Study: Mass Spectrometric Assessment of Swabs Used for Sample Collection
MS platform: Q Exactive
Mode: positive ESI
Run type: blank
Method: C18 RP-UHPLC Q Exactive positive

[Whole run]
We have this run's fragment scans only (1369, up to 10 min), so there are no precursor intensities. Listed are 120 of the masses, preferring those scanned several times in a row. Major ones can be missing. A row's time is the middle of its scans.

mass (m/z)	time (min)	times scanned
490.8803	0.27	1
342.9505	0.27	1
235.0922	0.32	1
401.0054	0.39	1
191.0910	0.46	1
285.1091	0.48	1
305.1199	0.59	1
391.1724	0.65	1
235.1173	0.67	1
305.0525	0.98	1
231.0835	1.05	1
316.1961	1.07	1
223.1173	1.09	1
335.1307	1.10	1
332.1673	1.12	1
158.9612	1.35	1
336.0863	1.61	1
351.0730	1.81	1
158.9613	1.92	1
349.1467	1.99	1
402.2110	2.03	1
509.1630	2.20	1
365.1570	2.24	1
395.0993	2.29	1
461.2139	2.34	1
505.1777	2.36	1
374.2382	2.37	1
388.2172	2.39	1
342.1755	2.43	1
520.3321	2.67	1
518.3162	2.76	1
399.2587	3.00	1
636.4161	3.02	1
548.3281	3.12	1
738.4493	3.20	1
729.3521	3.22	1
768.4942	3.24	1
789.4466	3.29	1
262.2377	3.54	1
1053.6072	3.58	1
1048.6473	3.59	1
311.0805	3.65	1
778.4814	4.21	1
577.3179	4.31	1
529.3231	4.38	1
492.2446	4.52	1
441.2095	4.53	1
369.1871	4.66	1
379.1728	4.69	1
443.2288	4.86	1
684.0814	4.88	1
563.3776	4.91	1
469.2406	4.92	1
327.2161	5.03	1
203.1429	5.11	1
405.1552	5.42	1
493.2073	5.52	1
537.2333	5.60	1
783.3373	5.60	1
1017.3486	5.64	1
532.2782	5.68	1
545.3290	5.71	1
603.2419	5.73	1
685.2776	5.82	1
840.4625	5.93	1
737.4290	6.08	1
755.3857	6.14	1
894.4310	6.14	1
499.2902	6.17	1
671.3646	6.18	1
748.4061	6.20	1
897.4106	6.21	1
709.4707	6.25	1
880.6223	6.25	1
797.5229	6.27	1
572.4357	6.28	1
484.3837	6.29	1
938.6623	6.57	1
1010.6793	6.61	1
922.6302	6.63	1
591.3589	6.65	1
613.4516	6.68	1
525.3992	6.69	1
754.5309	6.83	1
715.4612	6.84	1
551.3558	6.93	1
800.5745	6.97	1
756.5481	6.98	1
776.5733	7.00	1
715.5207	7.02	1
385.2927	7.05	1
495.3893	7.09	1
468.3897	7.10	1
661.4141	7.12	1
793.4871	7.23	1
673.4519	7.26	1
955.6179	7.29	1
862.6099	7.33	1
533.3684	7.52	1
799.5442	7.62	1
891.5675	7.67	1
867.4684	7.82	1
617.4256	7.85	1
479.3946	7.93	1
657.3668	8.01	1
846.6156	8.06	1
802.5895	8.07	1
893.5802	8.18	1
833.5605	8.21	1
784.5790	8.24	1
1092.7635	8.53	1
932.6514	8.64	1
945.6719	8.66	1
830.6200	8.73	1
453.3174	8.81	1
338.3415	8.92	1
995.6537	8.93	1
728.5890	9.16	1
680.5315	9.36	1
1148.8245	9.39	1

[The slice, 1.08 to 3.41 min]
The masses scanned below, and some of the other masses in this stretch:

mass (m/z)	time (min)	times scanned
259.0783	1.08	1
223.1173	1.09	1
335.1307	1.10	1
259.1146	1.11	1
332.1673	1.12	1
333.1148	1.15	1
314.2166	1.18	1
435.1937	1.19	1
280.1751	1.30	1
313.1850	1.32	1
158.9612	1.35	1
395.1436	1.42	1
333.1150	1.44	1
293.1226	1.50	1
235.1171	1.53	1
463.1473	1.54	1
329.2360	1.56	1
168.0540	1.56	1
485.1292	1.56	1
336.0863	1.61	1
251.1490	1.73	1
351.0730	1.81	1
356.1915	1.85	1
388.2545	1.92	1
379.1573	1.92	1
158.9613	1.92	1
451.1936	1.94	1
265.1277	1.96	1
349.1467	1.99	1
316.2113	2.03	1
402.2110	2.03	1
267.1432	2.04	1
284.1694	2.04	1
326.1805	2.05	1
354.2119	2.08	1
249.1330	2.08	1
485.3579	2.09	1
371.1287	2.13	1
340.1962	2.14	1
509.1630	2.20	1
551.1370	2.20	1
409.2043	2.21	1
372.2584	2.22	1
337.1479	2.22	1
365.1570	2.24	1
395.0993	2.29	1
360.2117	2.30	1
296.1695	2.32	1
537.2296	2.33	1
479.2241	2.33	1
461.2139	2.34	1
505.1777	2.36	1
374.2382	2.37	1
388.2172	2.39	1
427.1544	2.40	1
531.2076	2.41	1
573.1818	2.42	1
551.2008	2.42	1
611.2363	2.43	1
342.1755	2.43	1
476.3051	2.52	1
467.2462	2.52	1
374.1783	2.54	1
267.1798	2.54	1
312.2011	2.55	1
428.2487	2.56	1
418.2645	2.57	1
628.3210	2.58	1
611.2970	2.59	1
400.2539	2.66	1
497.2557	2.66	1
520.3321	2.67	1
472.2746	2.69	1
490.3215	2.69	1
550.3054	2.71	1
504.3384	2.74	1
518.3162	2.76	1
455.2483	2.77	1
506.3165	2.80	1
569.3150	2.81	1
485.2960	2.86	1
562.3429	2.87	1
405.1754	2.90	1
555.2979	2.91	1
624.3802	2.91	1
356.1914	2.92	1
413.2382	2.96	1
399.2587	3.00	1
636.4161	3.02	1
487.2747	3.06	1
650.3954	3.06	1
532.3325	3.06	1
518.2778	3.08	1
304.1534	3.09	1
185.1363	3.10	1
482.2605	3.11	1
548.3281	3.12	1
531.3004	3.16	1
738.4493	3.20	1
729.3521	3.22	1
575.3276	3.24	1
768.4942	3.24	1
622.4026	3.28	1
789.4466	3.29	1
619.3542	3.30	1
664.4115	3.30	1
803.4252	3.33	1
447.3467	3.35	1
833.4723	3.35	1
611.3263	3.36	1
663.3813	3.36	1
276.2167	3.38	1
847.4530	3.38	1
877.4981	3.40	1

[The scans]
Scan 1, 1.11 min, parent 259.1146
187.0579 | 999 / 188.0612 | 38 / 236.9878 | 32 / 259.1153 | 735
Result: Ranked ion formulas (unconfirmed): C16H19OS+ 0.42.

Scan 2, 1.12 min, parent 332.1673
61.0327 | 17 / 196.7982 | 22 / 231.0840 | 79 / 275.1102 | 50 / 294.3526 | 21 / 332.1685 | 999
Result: C13H27NNaO7+; most likely C13H27NO7 as [M+Na]+. No structure assigned. This ion alone may not settle the call.

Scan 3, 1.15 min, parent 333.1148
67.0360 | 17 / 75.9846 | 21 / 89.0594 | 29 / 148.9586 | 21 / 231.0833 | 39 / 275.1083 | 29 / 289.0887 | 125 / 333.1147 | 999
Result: Tentative composition C12H22NaO9+. A better scan would help confirm this.

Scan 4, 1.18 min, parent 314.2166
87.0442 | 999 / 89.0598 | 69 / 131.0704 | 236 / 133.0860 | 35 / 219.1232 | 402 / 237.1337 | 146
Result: Tentative composition C13H32NO7+. The call may need more than this one scan.
Chance of each structure for C13H28O7 [M+NH4]+: hexaethylene glycol monomethyl ether, COCCOCCOCCOCCOCCOCCO 21% | OCCCOCCOCCOCCOCCOCCO 4% | something else 75%

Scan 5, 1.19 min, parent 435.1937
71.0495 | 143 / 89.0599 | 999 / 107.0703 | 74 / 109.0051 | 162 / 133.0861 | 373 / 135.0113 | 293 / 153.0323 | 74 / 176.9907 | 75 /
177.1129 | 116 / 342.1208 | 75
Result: Fragments with one fitting formula: 107.0703 C4H11O3+, 89.0599 C4H9O2+, 71.0495 C4H7O+. Possible markers: 89.0599 (polyethylene glycol unit).

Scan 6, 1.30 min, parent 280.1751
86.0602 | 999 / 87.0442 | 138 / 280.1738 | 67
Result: Assigned ions: 87.0442 C4H7O2+, 86.0602 C4H8NO+. C12H26NO6+; most likely C12H25NO6 as [M+H]+. No structure assigned.
Chance of each structure for C12H25NO6 [M+H]+: NCCCC(=O)OCCOCCOCCOCCO 36% | CC(=O)NCCOCCOCCOCCOCCO (in silico) 8% | 4-[2-[2-[2-(2-hydroxyethoxy)ethoxy]ethoxy]ethoxy]butanamide, NC(=O)CCCOCCOCCOCCOCCO 5% | something else 51%

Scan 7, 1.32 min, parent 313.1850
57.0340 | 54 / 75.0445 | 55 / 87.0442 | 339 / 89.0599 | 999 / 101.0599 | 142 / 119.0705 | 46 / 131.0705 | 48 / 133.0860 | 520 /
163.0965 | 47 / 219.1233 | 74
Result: Fragments: 89.0599 C4H9O2+, 87.0442 C4H7O2+. C13H29O8+; most likely C13H28O8 as [M+H]+. No structure assigned.
Chance of each structure for C13H28O8 [M+H]+: OCCOCCOCCOCC(O)COCCOCCO (in silico) 13% | OCCOCCOCCOCC(CO)OCCOCCO 8% | OCCOCCOCC(COCCO)OCCOCCO 4% | pentaerythritol ethoxylate (3/4 EO/OH), OCCOCC(COCCO)(COCCO)COCCO 3% | something else 72%

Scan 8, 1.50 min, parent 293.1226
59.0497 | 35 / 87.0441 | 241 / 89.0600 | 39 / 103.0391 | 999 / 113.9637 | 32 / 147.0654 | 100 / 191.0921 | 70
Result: Fragments: 191.0921 C8H15O5+, 147.0654 C6H11O4+, 103.0391 C4H7O3+, 87.0441 C4H7O2+. C12H21O8+; most likely C12H20O8 as [M+H]+. No structure assigned.
Chance of each structure for C12H20O8 [M+H]+: 1,4,7,10,13,16-hexaoxacyclooctadecane-2,11-dione, O=C1COCCOCCOC(=O)COCCOCCO1 16% | 1,4,7,10,13,16-hexaoxacyclooctadecane-2,6-dione, O=C1COCC(=O)OCCOCCOCCOCCO1 14% | 1,4,7,10,13,16-hexaoxacyclooctadecane-2,9-dione, O=C1COCCOCC(=O)OCCOCCOCCO1 5% | something else 65%

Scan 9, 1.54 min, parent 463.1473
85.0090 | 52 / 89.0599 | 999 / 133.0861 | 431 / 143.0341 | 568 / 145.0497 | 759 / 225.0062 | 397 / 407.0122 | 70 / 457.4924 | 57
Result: Fragments: 225.0062 C6H9O7S+, 145.0497 C6H9O4+, 143.0341 C6H7O4+, 89.0599 C4H9O2+. Tentatively O=C(O)CC(C(=O)OCCOCCOCCOCCOCCOCCO)S(=O)(=O)O or a related isomer (C16H30O13S, [M+H]+).
Chance of each structure for C16H30O13S [M+H]+: O=C(O)CC(C(=O)OCCOCCOCCOCCOCCOCCO)S(=O)(=O)O 32% | O=C(CC(C(=O)O)S(=O)(=O)O)OCCOCCOCCOCCOCCOCCO (in silico) 3% | something else 65%

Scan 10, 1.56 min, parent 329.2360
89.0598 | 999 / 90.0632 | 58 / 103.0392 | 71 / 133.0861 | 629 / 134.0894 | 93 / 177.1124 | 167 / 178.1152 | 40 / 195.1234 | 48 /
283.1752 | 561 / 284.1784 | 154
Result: Tentative composition C14H34NO7+. The selected precursor is its M+1 isotope peak.

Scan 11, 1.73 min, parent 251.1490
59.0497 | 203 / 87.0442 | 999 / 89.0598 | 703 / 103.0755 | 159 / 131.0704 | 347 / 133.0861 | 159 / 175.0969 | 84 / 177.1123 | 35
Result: Peaks explained: 175.0969 C8H15O4+, 131.0704 C6H11O3+, 103.0755 C5H11O2+, 89.0598 C4H9O2+, 87.0442 C4H7O2+, 59.0497 C3H7O+. C11H23O6+; most likely C11H22O6 as [M+H]+. No structure assigned.
Chance of each structure for C11H22O6 [M+H]+: methyl 3-[2-[2-(2-methoxyethoxy)ethoxy]ethoxy]propanoate, COCCOCCOCCOCCC(=O)OC 15% | something else 85%

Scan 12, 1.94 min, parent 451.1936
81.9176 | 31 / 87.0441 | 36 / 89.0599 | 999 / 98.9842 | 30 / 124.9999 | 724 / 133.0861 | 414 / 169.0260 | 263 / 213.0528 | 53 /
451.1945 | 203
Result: Peaks explained: 213.0528 C6H14O6P+, 169.0260 C4H10O5P+, 124.9999 C2H6O4P+, 89.0599 C4H9O2+. Composition C16H36O12P+; not identified further.

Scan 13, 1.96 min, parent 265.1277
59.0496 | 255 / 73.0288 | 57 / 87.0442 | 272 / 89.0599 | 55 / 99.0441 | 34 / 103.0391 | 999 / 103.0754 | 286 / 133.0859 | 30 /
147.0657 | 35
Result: Peaks explained: 103.0754 C5H11O2+, 103.0391 C4H7O3+, 87.0442 C4H7O2+, 59.0496 C3H7O+. Composition C11H21O7+; not identified further.

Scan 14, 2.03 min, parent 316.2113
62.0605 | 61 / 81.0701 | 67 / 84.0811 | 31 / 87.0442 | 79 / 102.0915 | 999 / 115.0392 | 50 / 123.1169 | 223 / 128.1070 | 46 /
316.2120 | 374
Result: Assigned ions: 123.1169 C9H15+, 102.0915 C5H12NO+. C16H30NO5+; most likely C16H29NO5 as [M+H]+. No structure assigned.
Chance of each structure for C16H29NO5 [M+H]+: COC(=O)CCC(=O)OCCN1C(C)(C)CC(O)CC1(C)C 11% | CC1(C)CC(OC(=O)CCCC(=O)O)CC(C)(C)N1CCO (in silico) 3% | COC(=O)CCC(=O)OC1CC(C)(C)N(CCO)C(C)(C)C1 (in silico) 3% | something else 83%

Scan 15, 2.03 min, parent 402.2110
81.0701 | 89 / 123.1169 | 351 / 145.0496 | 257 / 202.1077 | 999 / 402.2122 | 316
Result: C19H32NO8+; most likely C19H31NO8 as [M+H]+. No structure assigned.
Chance of each structure for C19H31NO8 [M+H]+: CC1(C)CC(OC(=O)CCC(=O)O)CC(C)(C)N1CCOC(=O)CCC(=O)O (in silico) 22% | something else 78%

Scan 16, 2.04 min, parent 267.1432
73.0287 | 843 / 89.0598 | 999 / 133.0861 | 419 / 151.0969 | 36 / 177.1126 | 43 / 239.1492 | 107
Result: Fragment formulas: 239.1492 C10H23O6+, 89.0598 C4H9O2+, 73.0287 C3H5O2+. C11H23O7+; most likely C11H22O7 as [M+H]+. No structure assigned.
Chance of each structure for C11H22O7 [M+H]+: O=COCCOCCOCCOCCOCCO (in silico) 22% | something else 78%

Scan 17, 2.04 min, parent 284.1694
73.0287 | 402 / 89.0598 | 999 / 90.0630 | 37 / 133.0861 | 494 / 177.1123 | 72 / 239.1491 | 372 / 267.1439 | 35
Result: Appears at about the same time as scan 16, and together they fit one molecule, C11H22O7, as [M+H]+ there and [M+NH4]+ here. So this ion is probably C11H26NO7+.
Chance of each structure for C11H22O7 [M+NH4]+: O=COCCOCCOCCOCCOCCO (in silico) 21% | something else 79%

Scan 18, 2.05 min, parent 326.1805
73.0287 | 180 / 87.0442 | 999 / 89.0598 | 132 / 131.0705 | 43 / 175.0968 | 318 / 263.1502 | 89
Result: Peaks explained: 175.0968 C8H15O4+, 87.0442 C4H7O2+, 73.0287 C3H5O2+. C13H28NO8+; most likely C13H24O8 as [M+NH4]+. No structure assigned. Class: Carboxylic acids and derivatives.
Chance of each structure for C13H24O8 [M+NH4]+: O=CCOCCOCCOCCOCCOCCOC=O (in silico) 12% | CC(=O)OCCOCCOCCOCCOCCOC=O (in silico) 9% | something else 79%

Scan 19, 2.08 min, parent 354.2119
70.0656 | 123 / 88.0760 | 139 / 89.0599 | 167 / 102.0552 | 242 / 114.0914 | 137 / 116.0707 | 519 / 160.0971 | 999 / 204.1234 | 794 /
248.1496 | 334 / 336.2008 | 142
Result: Fragment formulas: 204.1234 C9H18NO4+, 160.0971 C7H14NO3+. Composition C15H32NO8+; not identified further.

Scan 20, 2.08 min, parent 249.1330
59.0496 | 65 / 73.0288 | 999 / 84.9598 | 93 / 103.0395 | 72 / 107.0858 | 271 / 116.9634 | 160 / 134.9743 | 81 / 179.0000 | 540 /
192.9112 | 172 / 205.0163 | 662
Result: Composition C11H21O6+; not identified further. This ion alone may not settle the call.

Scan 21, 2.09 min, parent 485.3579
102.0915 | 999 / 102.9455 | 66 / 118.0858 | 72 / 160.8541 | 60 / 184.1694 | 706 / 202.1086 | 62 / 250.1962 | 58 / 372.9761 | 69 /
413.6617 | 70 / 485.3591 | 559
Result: C26H49N2O6+; most likely C26H48N2O6 as [M+H]+. No structure assigned.
Chance of each structure for C26H48N2O6 [M+H]+: CC1(C)CC(OC(=O)CCC(=O)OC2CC(C)(C)N(CCO)C(C)(C)C2)CC(C)(C)N1CCO 46% | CCON1C(C)(C)CC(OC(=O)CCC(=O)OC2CC(C)(C)N(OCC)C(C)(C)C2)CC1(C)C 11% | CC1(C)CC(C(CC(=O)O)(C(=O)O)C2CC(C)(C)N(CCO)C(C)(C)C2)CC(C)(C)N1CCO 4% | CC(C)C1CC(OC(=O)CCC(=O)OC2CC(C(C)C)N(O)C(C(C)C)C2)CC(C(C)C)N1O 3% | CC(O)N1C(C)(C)CC(OC(=O)CCC(=O)OC2CC(C)(C)N(C(C)O)C(C)(C)C2)CC1(C)C 3% | something else 33%

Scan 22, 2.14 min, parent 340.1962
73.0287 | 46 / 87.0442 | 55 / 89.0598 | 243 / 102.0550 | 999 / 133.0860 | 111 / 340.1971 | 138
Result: Fragment formulas: 102.0550 C4H8NO2+, 89.0598 C4H9O2+. C14H30NO8+; most likely C14H29NO8 as [M+H]+. No structure assigned. Class: Carboxylic acids and derivatives.

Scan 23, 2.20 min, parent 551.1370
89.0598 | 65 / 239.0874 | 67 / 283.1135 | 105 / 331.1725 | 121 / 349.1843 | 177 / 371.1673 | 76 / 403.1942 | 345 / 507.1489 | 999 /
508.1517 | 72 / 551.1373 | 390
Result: Precursor loses CO2 to 507.1489. Fragments with one fitting formula: 89.0598 C4H9O2+.

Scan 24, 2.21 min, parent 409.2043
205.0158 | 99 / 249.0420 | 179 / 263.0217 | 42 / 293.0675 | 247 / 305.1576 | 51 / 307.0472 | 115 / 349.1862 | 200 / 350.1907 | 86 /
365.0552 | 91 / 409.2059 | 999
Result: No annotation.

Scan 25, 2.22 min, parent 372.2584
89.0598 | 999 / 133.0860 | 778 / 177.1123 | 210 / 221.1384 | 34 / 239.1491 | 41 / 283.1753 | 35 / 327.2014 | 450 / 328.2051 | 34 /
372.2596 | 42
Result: Precursor loses C2H7N to 327.2014. Assigned ions: 327.2014 C14H31O8+, 239.1491 C10H23O6+, 89.0598 C4H9O2+. C16H38NO8+; most likely C16H34O8 as [M+NH4]+. No structure assigned.

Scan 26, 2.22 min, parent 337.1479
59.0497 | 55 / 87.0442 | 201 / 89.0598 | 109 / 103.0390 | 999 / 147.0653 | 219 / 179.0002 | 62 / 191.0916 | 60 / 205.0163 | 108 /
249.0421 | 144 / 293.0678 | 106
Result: Tentative composition C14H25O9+. This ion alone may not settle the call.

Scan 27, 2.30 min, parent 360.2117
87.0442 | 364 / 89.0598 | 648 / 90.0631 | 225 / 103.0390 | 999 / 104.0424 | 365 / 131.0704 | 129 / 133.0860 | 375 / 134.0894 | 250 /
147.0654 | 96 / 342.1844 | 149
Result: C16H30N3O6+; most likely C16H29N3O6 as [M+H]+. No structure assigned. A better scan would help confirm this.

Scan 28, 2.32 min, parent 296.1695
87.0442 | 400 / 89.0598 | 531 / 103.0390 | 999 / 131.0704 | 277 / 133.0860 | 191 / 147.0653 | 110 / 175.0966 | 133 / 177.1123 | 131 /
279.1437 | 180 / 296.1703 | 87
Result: Precursor loses NH3 to 279.1437. Fragments: 103.0390 C4H7O3+, 89.0598 C4H9O2+. Tentatively 1,4,7,10,13,16-hexaoxacyclooctadecan-2-one, O=C1COCCOCCOCCOCCOCCO1 (C12H22O7, [M+NH4]+).
Chance of each structure for C12H22O7 [M+NH4]+: 1,4,7,10,13,16-hexaoxacyclooctadecan-2-one, O=C1COCCOCCOCCOCCOCCO1 66% | something else 34%

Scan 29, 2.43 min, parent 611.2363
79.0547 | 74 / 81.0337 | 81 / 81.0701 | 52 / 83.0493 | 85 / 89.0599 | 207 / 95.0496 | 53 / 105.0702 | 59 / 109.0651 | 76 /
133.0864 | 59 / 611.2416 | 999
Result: Fragments with one fitting formula: 105.0702 C8H9+, 95.0496 C6H7O+, 89.0599 C4H9O2+, 81.0701 C6H9+, 79.0547 C6H7+. Possible markers: 89.0599 (polyethylene glycol unit).

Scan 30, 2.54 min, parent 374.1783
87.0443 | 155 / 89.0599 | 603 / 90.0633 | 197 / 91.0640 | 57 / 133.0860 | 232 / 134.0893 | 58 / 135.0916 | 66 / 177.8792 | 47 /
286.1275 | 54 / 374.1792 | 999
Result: Fragments with one fitting formula: 135.0916 C8H11N2+, 89.0599 C4H9O2+, 87.0443 C4H7O2+. Possible markers: 89.0599 (polyethylene glycol unit).

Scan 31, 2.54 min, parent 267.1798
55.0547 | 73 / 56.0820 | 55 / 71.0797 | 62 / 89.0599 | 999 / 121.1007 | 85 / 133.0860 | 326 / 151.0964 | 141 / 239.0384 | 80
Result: Assigned product ions: 151.0964 C6H15O4+, 121.1007 C9H13+, 89.0599 C4H9O2+, 55.0547 C4H7+. C12H27O6+; most likely C12H26O6 as [M+H]+. No structure assigned.

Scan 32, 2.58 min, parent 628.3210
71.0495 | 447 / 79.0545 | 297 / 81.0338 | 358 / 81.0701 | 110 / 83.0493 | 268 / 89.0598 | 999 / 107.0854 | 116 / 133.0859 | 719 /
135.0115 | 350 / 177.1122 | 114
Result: Fragments with one fitting formula: 107.0854 C8H11+, 89.0598 C4H9O2+, 81.0338 C5H5O+, 79.0545 C6H7+, 71.0495 C4H7O+. Possible markers: 89.0598 (polyethylene glycol unit).

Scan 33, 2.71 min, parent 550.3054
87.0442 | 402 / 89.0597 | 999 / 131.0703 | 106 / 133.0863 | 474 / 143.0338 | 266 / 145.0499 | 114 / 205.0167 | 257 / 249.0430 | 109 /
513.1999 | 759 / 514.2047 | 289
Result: C22H48NO14+; most likely C22H44O14 as [M+NH4]+. No structure assigned. A better scan would help confirm this.

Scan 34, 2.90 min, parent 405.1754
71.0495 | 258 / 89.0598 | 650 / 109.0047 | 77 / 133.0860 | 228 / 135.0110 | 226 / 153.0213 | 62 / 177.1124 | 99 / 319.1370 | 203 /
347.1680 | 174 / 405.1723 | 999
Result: Fragment formulas: 319.1370 C12H24NaO8+, 89.0598 C4H9O2+, 71.0495 C4H7O+. Tentatively CC(=O)OCCOCCOCCOCCOCCOCCOCC(=O)O (C16H30O10, [M+Na]+).
Chance of each structure for C16H30O10 [M+Na]+: CC(=O)OCCOCCOCCOCCOCCOCCOCC(=O)O 55% | something else 45%

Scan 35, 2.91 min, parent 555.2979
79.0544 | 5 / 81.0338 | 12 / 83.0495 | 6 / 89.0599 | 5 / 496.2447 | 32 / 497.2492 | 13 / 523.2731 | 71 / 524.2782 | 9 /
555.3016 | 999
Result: Precursor loses CH4O to 523.2731. C23H48NaO13+; most likely C23H48O13 as [M+Na]+. No structure assigned. This ion alone may not settle the call.

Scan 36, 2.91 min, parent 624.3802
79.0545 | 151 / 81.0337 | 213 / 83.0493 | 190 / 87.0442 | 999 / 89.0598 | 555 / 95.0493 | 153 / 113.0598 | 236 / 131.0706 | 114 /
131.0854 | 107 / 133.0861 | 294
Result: Tentative composition C26H58NO15+. This ion alone may not settle the call.

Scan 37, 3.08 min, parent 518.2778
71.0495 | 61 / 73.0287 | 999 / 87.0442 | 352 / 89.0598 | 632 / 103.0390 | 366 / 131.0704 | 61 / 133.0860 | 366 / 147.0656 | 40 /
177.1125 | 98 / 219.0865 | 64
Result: Peaks explained: 103.0390 C4H7O3+, 89.0598 C4H9O2+, 87.0442 C4H7O2+, 73.0287 C3H5O2+. C21H44NO13+; most likely C21H40O13 as [M+NH4]+. No structure assigned. Class: Carboxylic acids and derivatives.
Chance of each structure for C21H40O13 [M+NH4]+: O=COCCOCCOCCOCCOCCOCCOCCOCCOCCOCC(=O)O (in silico) 12% | COC(=O)COCCOCCOCCOCCOCCOCCOCCOCCOCC(=O)O 5% | something else 83%

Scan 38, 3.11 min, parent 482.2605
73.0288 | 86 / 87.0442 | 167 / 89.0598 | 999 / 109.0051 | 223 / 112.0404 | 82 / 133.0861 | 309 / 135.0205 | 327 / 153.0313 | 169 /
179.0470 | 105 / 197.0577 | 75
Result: Fragments with one fitting formula: 112.0404 C5H6NO2+, 89.0598 C4H9O2+, 87.0442 C4H7O2+, 73.0288 C3H5O2+. Possible markers: 89.0598 (polyethylene glycol unit).

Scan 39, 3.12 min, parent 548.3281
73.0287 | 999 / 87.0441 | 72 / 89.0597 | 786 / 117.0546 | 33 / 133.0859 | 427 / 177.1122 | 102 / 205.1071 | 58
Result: Peaks explained: 89.0597 C4H9O2+, 73.0287 C3H5O2+. C23H50NO13+; most likely C23H46O13 as [M+NH4]+. No structure assigned.
Chance of each structure for C23H46O13 [M+NH4]+: O=COCCOCCOCCOCCOCCOCCOCCOCCOCCOCCOCCO (in silico) 20% | something else 80%

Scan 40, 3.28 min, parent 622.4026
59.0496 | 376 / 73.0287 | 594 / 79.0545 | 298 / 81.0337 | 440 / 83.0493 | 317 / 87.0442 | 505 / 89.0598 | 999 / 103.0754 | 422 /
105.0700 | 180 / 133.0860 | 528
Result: Fragments with one fitting formula: 89.0598 C4H9O2+, 87.0442 C4H7O2+, 79.0545 C6H7+, 73.0287 C3H5O2+, 59.0496 C3H7O+. Possible markers: 89.0598 (polyethylene glycol unit).

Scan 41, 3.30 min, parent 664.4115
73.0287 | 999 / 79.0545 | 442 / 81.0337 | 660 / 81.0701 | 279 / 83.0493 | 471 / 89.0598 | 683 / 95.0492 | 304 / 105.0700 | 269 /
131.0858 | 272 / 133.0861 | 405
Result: Tentative composition C29H62NO15+. This ion alone may not settle the call.

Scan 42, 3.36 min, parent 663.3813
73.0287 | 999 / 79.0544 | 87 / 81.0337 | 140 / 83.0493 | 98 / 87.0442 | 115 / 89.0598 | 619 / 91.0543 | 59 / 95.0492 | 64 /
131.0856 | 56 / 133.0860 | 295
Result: Assigned product ions: 89.0598 C4H9O2+, 87.0442 C4H7O2+, 81.0337 C5H5O+, 73.0287 C3H5O2+. C29H59O16+; most likely C29H58O16 as [M+H]+. No structure assigned.
Chance of each structure for C29H58O16 [M+H]+: O=COCCOCCOCCOCCOCCOCCOCCOCCOCCOCCOCCOCCOCCOCCO (in silico) 13% | O=C(O)CCOCCOCCOCCOCCOCCOCCOCCOCCOCCOCCOCCOCCOCCO 11% | something else 76%

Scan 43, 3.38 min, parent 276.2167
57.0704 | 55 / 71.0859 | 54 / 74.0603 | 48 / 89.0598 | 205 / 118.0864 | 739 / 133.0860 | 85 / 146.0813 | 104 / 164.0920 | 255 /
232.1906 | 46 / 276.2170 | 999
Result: Assigned ions: 164.0920 C6H14NO4+, 146.0813 C6H12NO3+, 118.0864 C5H12NO2+. C14H30NO4+; most likely C14H30NO4 as [M]+. No structure assigned.
Chance of each structure for C14H30NO4 [M]+: CCCCCCCC[N+](CCO)(CCO)CC(=O)O (in silico) 15% | something else 85%

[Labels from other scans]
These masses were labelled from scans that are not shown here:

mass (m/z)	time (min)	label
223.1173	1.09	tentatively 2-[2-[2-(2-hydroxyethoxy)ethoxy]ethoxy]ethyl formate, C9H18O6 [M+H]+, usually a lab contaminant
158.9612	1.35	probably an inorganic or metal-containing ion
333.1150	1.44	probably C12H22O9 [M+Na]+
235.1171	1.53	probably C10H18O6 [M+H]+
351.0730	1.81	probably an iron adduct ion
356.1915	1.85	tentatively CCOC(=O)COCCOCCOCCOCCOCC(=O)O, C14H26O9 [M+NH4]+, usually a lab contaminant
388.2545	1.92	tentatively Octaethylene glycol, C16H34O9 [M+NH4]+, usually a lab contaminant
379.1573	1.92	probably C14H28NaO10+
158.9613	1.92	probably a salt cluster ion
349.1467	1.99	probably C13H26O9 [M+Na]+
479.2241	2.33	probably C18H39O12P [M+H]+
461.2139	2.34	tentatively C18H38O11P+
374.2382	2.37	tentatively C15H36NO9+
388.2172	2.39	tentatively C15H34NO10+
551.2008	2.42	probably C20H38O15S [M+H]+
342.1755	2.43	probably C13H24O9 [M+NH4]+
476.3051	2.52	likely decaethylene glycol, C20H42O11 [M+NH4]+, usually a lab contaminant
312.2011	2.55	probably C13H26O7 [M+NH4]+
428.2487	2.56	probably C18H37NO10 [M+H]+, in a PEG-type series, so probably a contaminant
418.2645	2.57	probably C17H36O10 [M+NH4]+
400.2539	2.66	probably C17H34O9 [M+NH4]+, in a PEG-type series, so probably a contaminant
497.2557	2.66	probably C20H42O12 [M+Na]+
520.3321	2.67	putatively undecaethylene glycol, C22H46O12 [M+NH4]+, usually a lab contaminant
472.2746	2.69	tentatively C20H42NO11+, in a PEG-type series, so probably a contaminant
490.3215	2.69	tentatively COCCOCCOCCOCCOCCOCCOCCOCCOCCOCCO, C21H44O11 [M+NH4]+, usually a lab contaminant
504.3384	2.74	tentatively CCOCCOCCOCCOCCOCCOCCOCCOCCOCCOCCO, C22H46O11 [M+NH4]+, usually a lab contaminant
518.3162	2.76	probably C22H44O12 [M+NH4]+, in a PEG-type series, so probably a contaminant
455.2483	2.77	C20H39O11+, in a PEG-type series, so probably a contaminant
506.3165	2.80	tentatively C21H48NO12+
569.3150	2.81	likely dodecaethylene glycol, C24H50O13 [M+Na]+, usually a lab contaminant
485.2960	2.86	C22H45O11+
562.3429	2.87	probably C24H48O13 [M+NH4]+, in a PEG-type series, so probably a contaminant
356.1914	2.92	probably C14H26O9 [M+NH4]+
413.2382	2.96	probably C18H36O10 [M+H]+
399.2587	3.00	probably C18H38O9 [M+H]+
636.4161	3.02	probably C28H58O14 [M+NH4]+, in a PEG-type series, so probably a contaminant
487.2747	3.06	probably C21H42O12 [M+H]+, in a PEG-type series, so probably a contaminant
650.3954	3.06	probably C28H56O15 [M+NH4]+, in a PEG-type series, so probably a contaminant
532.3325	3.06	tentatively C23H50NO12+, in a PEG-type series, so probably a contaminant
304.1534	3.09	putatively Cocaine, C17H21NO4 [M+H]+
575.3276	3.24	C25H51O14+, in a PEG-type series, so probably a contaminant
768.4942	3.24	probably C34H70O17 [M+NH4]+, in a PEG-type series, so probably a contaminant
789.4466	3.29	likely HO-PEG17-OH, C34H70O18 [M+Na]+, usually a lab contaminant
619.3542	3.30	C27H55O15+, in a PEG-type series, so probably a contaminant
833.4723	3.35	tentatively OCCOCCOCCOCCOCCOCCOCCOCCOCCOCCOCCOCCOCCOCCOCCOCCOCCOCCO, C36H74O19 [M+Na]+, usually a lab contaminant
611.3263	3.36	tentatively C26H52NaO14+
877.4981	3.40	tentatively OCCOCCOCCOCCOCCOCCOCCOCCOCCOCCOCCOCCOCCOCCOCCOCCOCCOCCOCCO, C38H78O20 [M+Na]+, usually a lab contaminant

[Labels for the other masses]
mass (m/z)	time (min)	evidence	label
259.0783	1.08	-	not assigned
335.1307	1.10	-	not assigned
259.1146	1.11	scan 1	not assigned
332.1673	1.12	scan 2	probably C13H27NO7 [M+Na]+
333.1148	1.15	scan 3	tentatively C12H22NaO9+
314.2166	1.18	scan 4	tentatively C13H32NO7+
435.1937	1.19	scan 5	not assigned
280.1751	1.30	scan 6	probably C12H25NO6 [M+H]+
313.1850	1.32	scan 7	probably C13H28O8 [M+H]+
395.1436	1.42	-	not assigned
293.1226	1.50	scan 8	probably C12H20O8 [M+H]+
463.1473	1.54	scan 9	tentatively O=C(O)CC(C(=O)OCCOCCOCCOCCOCCOCCO)S(=O)(=O)O or an isomer, C16H30O13S [M+H]+, usually a lab contaminant
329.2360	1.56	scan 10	perhaps an isotope peak of C14H34NO7+
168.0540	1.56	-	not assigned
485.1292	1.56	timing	probably [M+Na]+ of the molecule that gives 463.1473 (tentatively O=C(O)CC(C(=O)OCCOCCOCCOCCOCCOCCO)S(=O)(=O)O or an isomer), usually a lab contaminant
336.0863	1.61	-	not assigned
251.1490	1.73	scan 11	probably C11H22O6 [M+H]+
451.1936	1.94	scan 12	C16H36O12P+
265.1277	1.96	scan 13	C11H21O7+
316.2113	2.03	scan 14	probably C16H29NO5 [M+H]+
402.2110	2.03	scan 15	probably C19H31NO8 [M+H]+
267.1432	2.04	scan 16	probably C11H22O7 [M+H]+
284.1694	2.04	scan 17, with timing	probably [M+NH4]+ of the molecule that gives 267.1432 (C11H22O7)
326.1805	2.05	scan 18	probably C13H24O8 [M+NH4]+
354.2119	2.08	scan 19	C15H32NO8+
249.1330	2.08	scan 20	probably C11H21O6+
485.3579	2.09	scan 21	probably C26H48N2O6 [M+H]+
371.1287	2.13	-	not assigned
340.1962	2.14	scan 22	probably C14H29NO8 [M+H]+, in a PEG-type series, so probably a contaminant
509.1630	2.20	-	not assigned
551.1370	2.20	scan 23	not assigned
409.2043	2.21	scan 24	not assigned
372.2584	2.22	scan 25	probably C16H34O8 [M+NH4]+, in a PEG-type series, so probably a contaminant
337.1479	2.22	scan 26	tentatively C14H25O9+
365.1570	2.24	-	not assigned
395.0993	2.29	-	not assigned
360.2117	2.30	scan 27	probably C16H29N3O6 [M+H]+
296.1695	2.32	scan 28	tentatively 1,4,7,10,13,16-hexaoxacyclooctadecan-2-one, C12H22O7 [M+NH4]+, usually a lab contaminant
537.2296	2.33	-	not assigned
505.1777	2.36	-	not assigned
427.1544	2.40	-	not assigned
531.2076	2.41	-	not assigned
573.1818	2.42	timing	probably [M+Na]+ of the molecule that gives 551.2008 (C20H38O15S)
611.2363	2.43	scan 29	not assigned
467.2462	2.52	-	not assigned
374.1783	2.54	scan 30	not assigned
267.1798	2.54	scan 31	probably C12H26O6 [M+H]+
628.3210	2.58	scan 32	not assigned
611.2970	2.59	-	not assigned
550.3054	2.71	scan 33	probably C22H44O14 [M+NH4]+
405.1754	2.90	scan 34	tentatively CC(=O)OCCOCCOCCOCCOCCOCCOCC(=O)O, C16H30O10 [M+Na]+, usually a lab contaminant
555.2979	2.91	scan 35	probably C23H48O13 [M+Na]+
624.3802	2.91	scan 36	tentatively C26H58NO15+
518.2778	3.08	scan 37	probably C21H40O13 [M+NH4]+
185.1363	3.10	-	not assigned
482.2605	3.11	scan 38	not assigned
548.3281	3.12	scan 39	probably C23H46O13 [M+NH4]+
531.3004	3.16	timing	probably [M+H]+ of the molecule that gives 548.3281 (C23H46O13)
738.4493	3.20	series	likely an ethoxylated polymer, in a series 44.026 Da apart in neutral mass
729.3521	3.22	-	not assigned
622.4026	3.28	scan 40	not assigned
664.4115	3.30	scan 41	tentatively C29H62NO15+, in a PEG-type series, so probably a contaminant
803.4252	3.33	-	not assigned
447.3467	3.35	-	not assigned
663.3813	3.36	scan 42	probably C29H58O16 [M+H]+, in a PEG-type series, so probably a contaminant
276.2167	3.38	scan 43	probably C14H30NO4 [M]+
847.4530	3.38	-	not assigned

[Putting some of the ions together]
- At 1.54 min, 2 masses probably come from one molecule, tentatively O=C(O)CC(C(=O)OCCOCCOCCOCCOCCOCCO)S(=O)(=O)O or an isomer (C16H30O13S), usually a lab contaminant: 463.1473 [M+H]+ and 485.1292 [M+Na]+.
- At 2.04 min, 2 masses probably come from one molecule, C11H22O7: 267.1432 [M+H]+ and 284.1694 [M+NH4]+.
- At 2.42 min, 2 masses probably come from one molecule, C20H38O15S: 551.2008 [M+H]+ and 573.1818 [M+Na]+.
- At 3.12 min, 2 masses probably come from one molecule, C23H46O13: 548.3281 [M+NH4]+ and 531.3004 [M+H]+.